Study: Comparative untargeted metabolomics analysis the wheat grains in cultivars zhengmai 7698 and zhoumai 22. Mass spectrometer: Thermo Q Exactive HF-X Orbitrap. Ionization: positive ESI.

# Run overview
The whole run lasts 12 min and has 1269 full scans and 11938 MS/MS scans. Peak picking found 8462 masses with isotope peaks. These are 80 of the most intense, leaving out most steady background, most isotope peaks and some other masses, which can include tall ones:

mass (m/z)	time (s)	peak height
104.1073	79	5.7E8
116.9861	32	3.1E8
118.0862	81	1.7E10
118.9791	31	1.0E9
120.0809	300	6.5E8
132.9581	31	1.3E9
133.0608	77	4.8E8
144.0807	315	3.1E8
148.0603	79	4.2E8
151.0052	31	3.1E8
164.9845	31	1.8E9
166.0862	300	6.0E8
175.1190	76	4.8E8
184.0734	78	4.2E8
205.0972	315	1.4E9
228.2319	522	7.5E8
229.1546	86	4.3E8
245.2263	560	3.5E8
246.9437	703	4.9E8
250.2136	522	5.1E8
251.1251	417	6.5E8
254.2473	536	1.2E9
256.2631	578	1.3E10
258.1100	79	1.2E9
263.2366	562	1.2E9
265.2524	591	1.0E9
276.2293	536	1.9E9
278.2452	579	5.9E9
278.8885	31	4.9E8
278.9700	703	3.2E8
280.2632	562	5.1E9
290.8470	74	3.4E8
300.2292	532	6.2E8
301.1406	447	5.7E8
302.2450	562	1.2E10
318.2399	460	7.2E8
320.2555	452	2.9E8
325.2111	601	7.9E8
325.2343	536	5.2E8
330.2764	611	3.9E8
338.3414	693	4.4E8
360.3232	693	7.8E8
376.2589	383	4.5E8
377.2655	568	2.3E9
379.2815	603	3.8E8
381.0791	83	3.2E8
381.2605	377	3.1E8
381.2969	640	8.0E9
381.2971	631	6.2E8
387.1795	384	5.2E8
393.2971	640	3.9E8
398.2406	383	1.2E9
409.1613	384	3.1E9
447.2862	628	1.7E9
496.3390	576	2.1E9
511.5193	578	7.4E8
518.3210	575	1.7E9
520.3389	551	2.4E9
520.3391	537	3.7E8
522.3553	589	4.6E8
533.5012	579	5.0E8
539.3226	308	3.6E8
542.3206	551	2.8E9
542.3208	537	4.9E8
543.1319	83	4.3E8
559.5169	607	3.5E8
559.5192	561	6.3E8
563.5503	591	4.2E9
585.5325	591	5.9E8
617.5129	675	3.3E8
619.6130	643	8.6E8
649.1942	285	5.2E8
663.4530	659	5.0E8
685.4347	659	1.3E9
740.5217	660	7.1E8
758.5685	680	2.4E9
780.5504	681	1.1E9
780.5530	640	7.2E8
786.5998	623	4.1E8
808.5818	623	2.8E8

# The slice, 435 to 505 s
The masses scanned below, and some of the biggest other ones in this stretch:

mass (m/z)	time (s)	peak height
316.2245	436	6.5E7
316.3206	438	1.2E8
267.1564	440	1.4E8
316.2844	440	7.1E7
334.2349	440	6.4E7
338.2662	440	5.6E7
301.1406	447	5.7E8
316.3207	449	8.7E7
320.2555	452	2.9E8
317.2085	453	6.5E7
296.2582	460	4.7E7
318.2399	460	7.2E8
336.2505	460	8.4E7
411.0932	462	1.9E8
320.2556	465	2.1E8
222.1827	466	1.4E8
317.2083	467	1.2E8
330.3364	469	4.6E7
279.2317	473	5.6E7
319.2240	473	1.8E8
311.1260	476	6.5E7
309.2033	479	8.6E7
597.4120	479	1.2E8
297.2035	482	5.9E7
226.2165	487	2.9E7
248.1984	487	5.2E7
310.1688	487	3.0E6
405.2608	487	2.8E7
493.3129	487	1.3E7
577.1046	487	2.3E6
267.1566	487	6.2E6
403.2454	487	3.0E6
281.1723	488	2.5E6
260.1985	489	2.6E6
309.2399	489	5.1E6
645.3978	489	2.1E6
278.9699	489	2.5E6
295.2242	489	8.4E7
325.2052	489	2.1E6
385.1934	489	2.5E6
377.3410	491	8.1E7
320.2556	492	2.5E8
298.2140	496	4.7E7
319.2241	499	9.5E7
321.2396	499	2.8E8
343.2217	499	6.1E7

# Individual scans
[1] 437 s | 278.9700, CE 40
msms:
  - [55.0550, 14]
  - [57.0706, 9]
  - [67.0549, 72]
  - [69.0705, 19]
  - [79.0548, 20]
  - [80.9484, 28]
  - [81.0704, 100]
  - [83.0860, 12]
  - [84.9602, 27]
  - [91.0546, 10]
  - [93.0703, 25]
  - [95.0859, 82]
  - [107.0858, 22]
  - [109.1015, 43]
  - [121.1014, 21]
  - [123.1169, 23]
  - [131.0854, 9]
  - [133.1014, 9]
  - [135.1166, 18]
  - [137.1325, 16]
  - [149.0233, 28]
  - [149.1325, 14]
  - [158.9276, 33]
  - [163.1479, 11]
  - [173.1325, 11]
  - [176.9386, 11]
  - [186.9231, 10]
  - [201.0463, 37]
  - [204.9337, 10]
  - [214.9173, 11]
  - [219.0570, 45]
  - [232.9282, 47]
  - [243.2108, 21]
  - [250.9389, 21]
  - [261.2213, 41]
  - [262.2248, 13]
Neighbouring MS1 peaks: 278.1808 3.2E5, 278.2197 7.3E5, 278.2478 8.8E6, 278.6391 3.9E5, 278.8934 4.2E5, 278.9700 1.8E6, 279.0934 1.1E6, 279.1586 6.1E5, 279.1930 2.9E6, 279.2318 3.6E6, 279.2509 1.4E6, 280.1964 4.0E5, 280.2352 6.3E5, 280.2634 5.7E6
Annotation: Losses from the precursor: C2H6O to 232.9282. Low-mass fragments fit 69.0705 C5H9+, 67.0549 C5H7+, 57.0706 C4H9+, 55.0550 C4H7+. The spectrum may be mixed.

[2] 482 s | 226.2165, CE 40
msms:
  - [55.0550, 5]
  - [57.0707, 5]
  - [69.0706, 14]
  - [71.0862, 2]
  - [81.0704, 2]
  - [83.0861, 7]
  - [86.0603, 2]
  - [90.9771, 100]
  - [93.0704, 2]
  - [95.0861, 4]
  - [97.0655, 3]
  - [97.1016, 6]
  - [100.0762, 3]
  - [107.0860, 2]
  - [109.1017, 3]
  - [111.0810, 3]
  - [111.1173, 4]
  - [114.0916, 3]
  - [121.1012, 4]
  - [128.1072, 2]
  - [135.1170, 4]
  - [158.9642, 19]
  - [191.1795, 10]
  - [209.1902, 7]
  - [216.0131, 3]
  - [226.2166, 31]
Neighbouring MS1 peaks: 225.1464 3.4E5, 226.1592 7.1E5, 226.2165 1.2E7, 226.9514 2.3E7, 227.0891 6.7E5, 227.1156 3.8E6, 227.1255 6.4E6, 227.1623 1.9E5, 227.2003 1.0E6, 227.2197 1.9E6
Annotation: Composition C14H28NO+; not identified further. Much of the strong signal is not assigned to this ion. The spectrum may be mixed.

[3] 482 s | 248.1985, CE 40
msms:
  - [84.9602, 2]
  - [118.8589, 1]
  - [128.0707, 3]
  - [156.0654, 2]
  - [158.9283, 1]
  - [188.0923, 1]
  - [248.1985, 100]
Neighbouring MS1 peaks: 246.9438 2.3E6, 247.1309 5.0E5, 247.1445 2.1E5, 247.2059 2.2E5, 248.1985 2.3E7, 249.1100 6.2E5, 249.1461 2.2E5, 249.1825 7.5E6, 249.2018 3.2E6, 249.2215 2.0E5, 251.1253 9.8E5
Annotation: Composition C14H27NNaO+; not identified further. Another ion of the same compound would help confirm this.

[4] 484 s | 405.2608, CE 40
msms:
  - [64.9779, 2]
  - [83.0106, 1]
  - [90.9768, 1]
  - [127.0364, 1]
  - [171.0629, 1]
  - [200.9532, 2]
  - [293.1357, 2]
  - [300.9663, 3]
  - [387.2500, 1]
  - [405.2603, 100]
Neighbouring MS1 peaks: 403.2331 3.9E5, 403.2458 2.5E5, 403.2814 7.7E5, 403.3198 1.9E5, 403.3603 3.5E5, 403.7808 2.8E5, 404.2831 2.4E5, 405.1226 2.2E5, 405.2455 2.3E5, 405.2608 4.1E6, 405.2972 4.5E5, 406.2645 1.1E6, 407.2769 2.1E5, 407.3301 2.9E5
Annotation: Tentative composition C22H38NaO5+.

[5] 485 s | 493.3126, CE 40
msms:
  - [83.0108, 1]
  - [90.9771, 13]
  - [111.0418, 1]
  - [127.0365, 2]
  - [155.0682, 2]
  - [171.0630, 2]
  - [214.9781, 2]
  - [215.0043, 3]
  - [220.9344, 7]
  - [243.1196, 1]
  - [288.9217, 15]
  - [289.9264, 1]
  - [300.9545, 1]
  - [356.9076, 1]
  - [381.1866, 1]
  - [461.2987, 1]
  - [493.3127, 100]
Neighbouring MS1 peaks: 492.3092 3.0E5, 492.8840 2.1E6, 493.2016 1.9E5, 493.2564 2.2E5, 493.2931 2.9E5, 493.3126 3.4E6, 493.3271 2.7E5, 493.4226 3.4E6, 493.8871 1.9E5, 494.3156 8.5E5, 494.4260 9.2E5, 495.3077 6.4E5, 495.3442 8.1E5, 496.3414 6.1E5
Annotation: Tentative composition C26H46NaO7+. The spectrum may be mixed.

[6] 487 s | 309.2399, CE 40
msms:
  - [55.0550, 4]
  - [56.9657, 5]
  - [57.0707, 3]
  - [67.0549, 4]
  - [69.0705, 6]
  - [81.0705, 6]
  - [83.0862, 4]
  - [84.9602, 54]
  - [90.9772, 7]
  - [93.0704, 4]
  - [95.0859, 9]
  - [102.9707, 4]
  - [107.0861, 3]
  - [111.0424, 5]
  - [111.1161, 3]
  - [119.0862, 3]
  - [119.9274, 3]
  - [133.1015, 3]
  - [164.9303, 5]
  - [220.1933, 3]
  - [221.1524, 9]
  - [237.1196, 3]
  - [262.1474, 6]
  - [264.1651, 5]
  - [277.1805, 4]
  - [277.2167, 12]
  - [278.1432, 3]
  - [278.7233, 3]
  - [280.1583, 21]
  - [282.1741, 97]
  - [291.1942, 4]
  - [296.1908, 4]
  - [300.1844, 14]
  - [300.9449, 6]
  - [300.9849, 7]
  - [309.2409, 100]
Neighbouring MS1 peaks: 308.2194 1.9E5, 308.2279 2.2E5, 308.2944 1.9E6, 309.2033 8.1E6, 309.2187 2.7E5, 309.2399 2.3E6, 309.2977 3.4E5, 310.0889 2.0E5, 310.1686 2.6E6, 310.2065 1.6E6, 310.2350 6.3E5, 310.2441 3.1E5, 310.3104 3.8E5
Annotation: Tentative composition C17H34NaO3+. The spectrum may be mixed.

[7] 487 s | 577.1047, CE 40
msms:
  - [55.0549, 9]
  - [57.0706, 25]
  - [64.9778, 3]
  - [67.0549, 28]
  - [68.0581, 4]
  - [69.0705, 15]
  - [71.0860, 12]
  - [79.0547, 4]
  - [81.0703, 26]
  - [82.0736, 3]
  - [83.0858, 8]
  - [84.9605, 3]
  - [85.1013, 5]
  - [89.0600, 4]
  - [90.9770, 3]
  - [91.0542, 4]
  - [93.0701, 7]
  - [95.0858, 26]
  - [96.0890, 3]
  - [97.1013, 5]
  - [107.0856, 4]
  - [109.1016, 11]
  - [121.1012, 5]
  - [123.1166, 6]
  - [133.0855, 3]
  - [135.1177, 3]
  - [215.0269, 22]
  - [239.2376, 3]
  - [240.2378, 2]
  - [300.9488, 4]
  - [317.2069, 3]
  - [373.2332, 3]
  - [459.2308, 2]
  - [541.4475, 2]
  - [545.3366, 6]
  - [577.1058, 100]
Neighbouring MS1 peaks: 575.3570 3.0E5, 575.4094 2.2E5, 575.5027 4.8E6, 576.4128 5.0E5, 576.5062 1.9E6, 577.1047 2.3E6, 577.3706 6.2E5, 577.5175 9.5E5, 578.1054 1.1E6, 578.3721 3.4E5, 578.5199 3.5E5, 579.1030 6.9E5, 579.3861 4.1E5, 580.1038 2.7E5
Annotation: Ranked ion formulas (unconfirmed): C33H22O8P+ 0.26; C23H21N4O14+ 0.18; C34H22ClO7+ 0.11. Low-mass fragments fit 135.1177 C10H15+, 123.1166 C9H15+, 121.1012 C9H13+, 109.1016 C8H13+, 107.0856 C8H11+, 97.1013 C7H13+, 95.0858 C7H11+, 93.0701 C7H9+, 91.0542 C7H7+, 89.0600 C4H9O2+, 85.1013 C6H13+, 83.0858 C6H11+, 81.0703 C6H9+, 79.0547 C6H7+, 71.0860 C5H11+, 69.0705 C5H9+, 67.0549 C5H7+, 57.0706 C4H9+, 55.0549 C4H7+. The spectrum may be mixed.

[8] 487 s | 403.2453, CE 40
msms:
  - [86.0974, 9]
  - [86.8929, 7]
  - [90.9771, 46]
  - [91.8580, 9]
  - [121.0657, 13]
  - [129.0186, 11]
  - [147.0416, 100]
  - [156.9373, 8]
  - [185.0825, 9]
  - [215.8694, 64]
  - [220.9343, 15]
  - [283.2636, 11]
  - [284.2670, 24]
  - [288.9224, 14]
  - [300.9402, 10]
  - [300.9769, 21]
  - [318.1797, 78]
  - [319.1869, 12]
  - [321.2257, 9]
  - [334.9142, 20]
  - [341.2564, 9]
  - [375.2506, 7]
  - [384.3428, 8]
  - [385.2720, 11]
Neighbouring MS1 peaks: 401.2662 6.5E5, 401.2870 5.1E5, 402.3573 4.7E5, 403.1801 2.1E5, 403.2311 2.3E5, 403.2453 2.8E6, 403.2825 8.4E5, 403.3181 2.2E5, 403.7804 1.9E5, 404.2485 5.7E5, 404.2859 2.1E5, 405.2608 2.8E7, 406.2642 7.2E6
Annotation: Low-mass fragments fit 121.0657 C8H9O+, 86.0974 C5H12N+.

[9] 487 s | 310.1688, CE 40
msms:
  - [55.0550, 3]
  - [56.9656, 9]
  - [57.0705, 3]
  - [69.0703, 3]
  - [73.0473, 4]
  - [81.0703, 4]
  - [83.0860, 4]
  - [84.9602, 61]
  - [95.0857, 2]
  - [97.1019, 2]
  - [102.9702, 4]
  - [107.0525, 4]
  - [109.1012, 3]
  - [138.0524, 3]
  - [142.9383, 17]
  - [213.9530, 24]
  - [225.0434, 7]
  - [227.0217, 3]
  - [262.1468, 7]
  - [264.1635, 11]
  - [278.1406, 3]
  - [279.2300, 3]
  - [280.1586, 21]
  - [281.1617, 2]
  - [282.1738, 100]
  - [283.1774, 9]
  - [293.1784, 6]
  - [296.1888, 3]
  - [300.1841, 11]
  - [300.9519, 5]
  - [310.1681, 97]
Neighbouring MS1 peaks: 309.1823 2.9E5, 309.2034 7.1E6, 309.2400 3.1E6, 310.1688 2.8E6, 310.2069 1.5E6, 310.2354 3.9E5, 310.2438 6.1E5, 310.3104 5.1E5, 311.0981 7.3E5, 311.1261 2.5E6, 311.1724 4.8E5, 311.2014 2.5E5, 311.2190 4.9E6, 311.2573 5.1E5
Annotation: Losses from the precursor: CO to 282.1738. The spectrum may be mixed.

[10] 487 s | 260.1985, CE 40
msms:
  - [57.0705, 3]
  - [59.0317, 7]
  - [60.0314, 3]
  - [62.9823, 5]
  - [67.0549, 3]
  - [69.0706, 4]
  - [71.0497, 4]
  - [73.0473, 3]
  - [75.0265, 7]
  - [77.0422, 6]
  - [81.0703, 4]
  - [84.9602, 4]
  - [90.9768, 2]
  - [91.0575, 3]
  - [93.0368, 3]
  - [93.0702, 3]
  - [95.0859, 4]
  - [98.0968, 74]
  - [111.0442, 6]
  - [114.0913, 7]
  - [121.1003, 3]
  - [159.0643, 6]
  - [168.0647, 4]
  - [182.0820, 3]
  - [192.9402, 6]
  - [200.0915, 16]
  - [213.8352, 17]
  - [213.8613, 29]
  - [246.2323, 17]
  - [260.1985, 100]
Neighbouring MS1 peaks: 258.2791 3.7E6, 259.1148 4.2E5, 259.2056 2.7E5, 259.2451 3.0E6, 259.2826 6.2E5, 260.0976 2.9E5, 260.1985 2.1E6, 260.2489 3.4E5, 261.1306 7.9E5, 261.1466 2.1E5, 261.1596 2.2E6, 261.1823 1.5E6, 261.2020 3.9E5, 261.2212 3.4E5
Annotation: Low-mass fragments fit 98.0968 C6H12N+, 95.0859 C7H11+, 81.0703 C6H9+, 71.0497 C4H7O+, 69.0706 C5H9+.

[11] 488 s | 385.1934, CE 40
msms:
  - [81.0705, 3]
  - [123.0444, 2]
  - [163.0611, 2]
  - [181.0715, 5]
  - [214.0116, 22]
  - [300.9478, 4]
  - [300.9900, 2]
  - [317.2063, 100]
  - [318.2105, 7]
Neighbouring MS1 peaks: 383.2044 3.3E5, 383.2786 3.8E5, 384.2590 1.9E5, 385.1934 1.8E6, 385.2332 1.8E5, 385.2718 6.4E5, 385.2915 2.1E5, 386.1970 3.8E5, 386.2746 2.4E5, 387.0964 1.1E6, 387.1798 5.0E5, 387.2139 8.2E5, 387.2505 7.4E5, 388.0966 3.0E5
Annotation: Ranked ion formulas (unconfirmed): C22H29N2O2S+ 0.10.

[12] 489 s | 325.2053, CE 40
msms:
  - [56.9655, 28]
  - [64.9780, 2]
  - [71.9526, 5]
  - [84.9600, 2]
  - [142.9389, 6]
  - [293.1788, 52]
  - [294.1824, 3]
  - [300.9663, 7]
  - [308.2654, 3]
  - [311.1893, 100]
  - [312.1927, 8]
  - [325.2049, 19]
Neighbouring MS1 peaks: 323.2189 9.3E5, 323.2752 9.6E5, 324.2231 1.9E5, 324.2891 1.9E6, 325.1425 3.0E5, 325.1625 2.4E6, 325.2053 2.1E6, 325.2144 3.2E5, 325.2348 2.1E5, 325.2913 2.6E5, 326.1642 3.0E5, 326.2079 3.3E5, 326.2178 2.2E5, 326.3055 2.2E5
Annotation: Ranked ion formulas (unconfirmed): C15H33O5S+ 0.20. Losses from the precursor: CH4O to 293.1788. The spectrum may be mixed.

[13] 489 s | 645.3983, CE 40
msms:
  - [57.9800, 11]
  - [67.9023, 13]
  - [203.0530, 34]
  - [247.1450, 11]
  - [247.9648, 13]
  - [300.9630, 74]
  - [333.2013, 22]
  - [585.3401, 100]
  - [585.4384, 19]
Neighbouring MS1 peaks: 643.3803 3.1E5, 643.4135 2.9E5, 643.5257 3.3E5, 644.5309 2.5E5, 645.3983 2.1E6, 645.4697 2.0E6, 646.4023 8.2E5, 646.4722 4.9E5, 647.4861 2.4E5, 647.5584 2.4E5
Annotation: Tentative composition C35H58NaO9+. This scan alone may not settle the call.

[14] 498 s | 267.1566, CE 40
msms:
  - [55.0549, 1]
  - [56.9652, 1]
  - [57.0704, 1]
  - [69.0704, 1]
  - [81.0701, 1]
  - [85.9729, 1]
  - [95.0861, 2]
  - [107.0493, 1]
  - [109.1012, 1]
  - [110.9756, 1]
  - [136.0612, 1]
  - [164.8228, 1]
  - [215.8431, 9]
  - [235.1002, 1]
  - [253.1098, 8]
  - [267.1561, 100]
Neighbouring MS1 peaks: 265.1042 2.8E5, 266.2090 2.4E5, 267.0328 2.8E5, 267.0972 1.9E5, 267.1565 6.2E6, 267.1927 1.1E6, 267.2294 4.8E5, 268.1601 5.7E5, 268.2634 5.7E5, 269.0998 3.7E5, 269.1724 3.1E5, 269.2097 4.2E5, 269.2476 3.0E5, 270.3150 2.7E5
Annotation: C13H24NaO4+; most likely C13H24O4 as [M+Na]+. No structure assigned.

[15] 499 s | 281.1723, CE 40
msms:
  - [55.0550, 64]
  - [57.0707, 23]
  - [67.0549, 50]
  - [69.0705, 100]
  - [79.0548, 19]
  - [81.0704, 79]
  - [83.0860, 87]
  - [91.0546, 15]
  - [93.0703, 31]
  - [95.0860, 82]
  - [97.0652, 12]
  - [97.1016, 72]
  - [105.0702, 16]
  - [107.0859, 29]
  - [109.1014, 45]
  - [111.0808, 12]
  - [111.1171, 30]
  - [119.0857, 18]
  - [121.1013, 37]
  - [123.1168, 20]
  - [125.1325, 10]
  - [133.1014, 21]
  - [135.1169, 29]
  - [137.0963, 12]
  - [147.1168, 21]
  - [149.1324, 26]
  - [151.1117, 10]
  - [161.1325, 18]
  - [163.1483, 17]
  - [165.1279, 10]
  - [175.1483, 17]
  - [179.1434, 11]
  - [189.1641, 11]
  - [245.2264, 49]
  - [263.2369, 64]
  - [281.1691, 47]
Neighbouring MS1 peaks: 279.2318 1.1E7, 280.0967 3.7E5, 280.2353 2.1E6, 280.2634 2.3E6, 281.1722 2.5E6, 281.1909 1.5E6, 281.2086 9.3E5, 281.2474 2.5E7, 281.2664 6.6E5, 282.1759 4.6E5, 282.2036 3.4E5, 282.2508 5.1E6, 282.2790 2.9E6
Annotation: Tentative composition C14H26NaO4+. (p = 0.76) The spectrum may be mixed.
Peak formulas, by exact mass: 55.0550: C4H7+ | 57.0707: C4H9+ | 67.0549: C5H7+ | 69.0705: C5H9+ | 79.0548: C6H7+ | 81.0704: C6H9+ | 83.0860: C6H11+ | 91.0546: C7H7+ | 93.0703: C7H9+ | 95.0860: C7H11+ | 97.0652: C6H9O+ | 97.1016: C7H13+ | 105.0702: C8H9+ | 107.0859: C8H11+ | 109.1014: C8H13+ | 111.0808: C7H11O+ | 111.1171: C8H15+ | 119.0857: C9H11+ | 121.1013: C9H13+ | 123.1168: C9H15+ | 125.1325: C9H17+ | 133.1014: C10H13+ | 135.1169: C10H15+ | 137.0963: C9H13O+ | 147.1168: C11H15+ | 149.1324: C11H17+ | 151.1117: C10H15O+ | 161.1325: C12H17+ | 163.1483: C12H19+ | 165.1279: C11H17O+ | 175.1483: C13H19+ | 179.1434: C12H19O+ | 189.1641: C14H21+

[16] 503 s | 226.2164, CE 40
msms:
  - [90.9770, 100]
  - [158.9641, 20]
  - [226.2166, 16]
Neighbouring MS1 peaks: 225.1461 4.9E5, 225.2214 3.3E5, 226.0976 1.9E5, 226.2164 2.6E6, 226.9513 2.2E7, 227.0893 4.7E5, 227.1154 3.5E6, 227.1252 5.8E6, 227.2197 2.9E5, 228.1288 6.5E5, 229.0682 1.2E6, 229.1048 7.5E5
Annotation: Composition C14H28NO+; not identified further. This scan alone may not settle the call. Much of the strong signal is not assigned to this ion. The spectrum may be mixed.

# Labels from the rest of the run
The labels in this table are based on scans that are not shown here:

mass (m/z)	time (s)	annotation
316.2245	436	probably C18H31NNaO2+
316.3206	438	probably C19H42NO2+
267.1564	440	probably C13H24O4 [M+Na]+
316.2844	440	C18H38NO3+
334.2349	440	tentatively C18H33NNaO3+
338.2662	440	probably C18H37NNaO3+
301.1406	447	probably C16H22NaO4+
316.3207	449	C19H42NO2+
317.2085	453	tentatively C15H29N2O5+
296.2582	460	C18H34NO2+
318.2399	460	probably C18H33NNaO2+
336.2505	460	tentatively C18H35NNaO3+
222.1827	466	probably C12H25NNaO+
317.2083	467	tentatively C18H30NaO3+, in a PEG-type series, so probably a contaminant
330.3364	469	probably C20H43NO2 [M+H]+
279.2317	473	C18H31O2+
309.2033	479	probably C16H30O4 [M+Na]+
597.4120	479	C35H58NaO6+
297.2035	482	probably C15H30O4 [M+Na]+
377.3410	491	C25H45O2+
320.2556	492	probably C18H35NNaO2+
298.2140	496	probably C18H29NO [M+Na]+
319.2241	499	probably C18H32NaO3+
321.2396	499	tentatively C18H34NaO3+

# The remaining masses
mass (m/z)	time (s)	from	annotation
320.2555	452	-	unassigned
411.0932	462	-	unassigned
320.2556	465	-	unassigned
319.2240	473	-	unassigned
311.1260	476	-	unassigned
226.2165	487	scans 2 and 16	probably C14H28NO+ (the spectrum may be mixed)
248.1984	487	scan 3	probably C14H27NNaO+
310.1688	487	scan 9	unassigned
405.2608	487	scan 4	tentatively C22H38NaO5+, in a PEG-type series, so probably a contaminant
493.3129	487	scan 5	tentatively C26H46NaO7+ (the spectrum may be mixed), in a PEG-type series, so probably a contaminant
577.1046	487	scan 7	unassigned
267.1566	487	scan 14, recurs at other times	probably C13H24O4 [M+Na]+ (perhaps background, or a peak's tail)
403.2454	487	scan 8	unassigned
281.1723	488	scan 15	tentatively C14H26NaO4+ (the spectrum may be mixed)
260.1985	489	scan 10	unassigned
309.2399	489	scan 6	tentatively C17H34NaO3+ (the spectrum may be mixed)
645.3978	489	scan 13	tentatively C35H58NaO9+
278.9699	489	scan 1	unassigned
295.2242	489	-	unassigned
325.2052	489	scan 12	unassigned
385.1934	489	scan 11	unassigned
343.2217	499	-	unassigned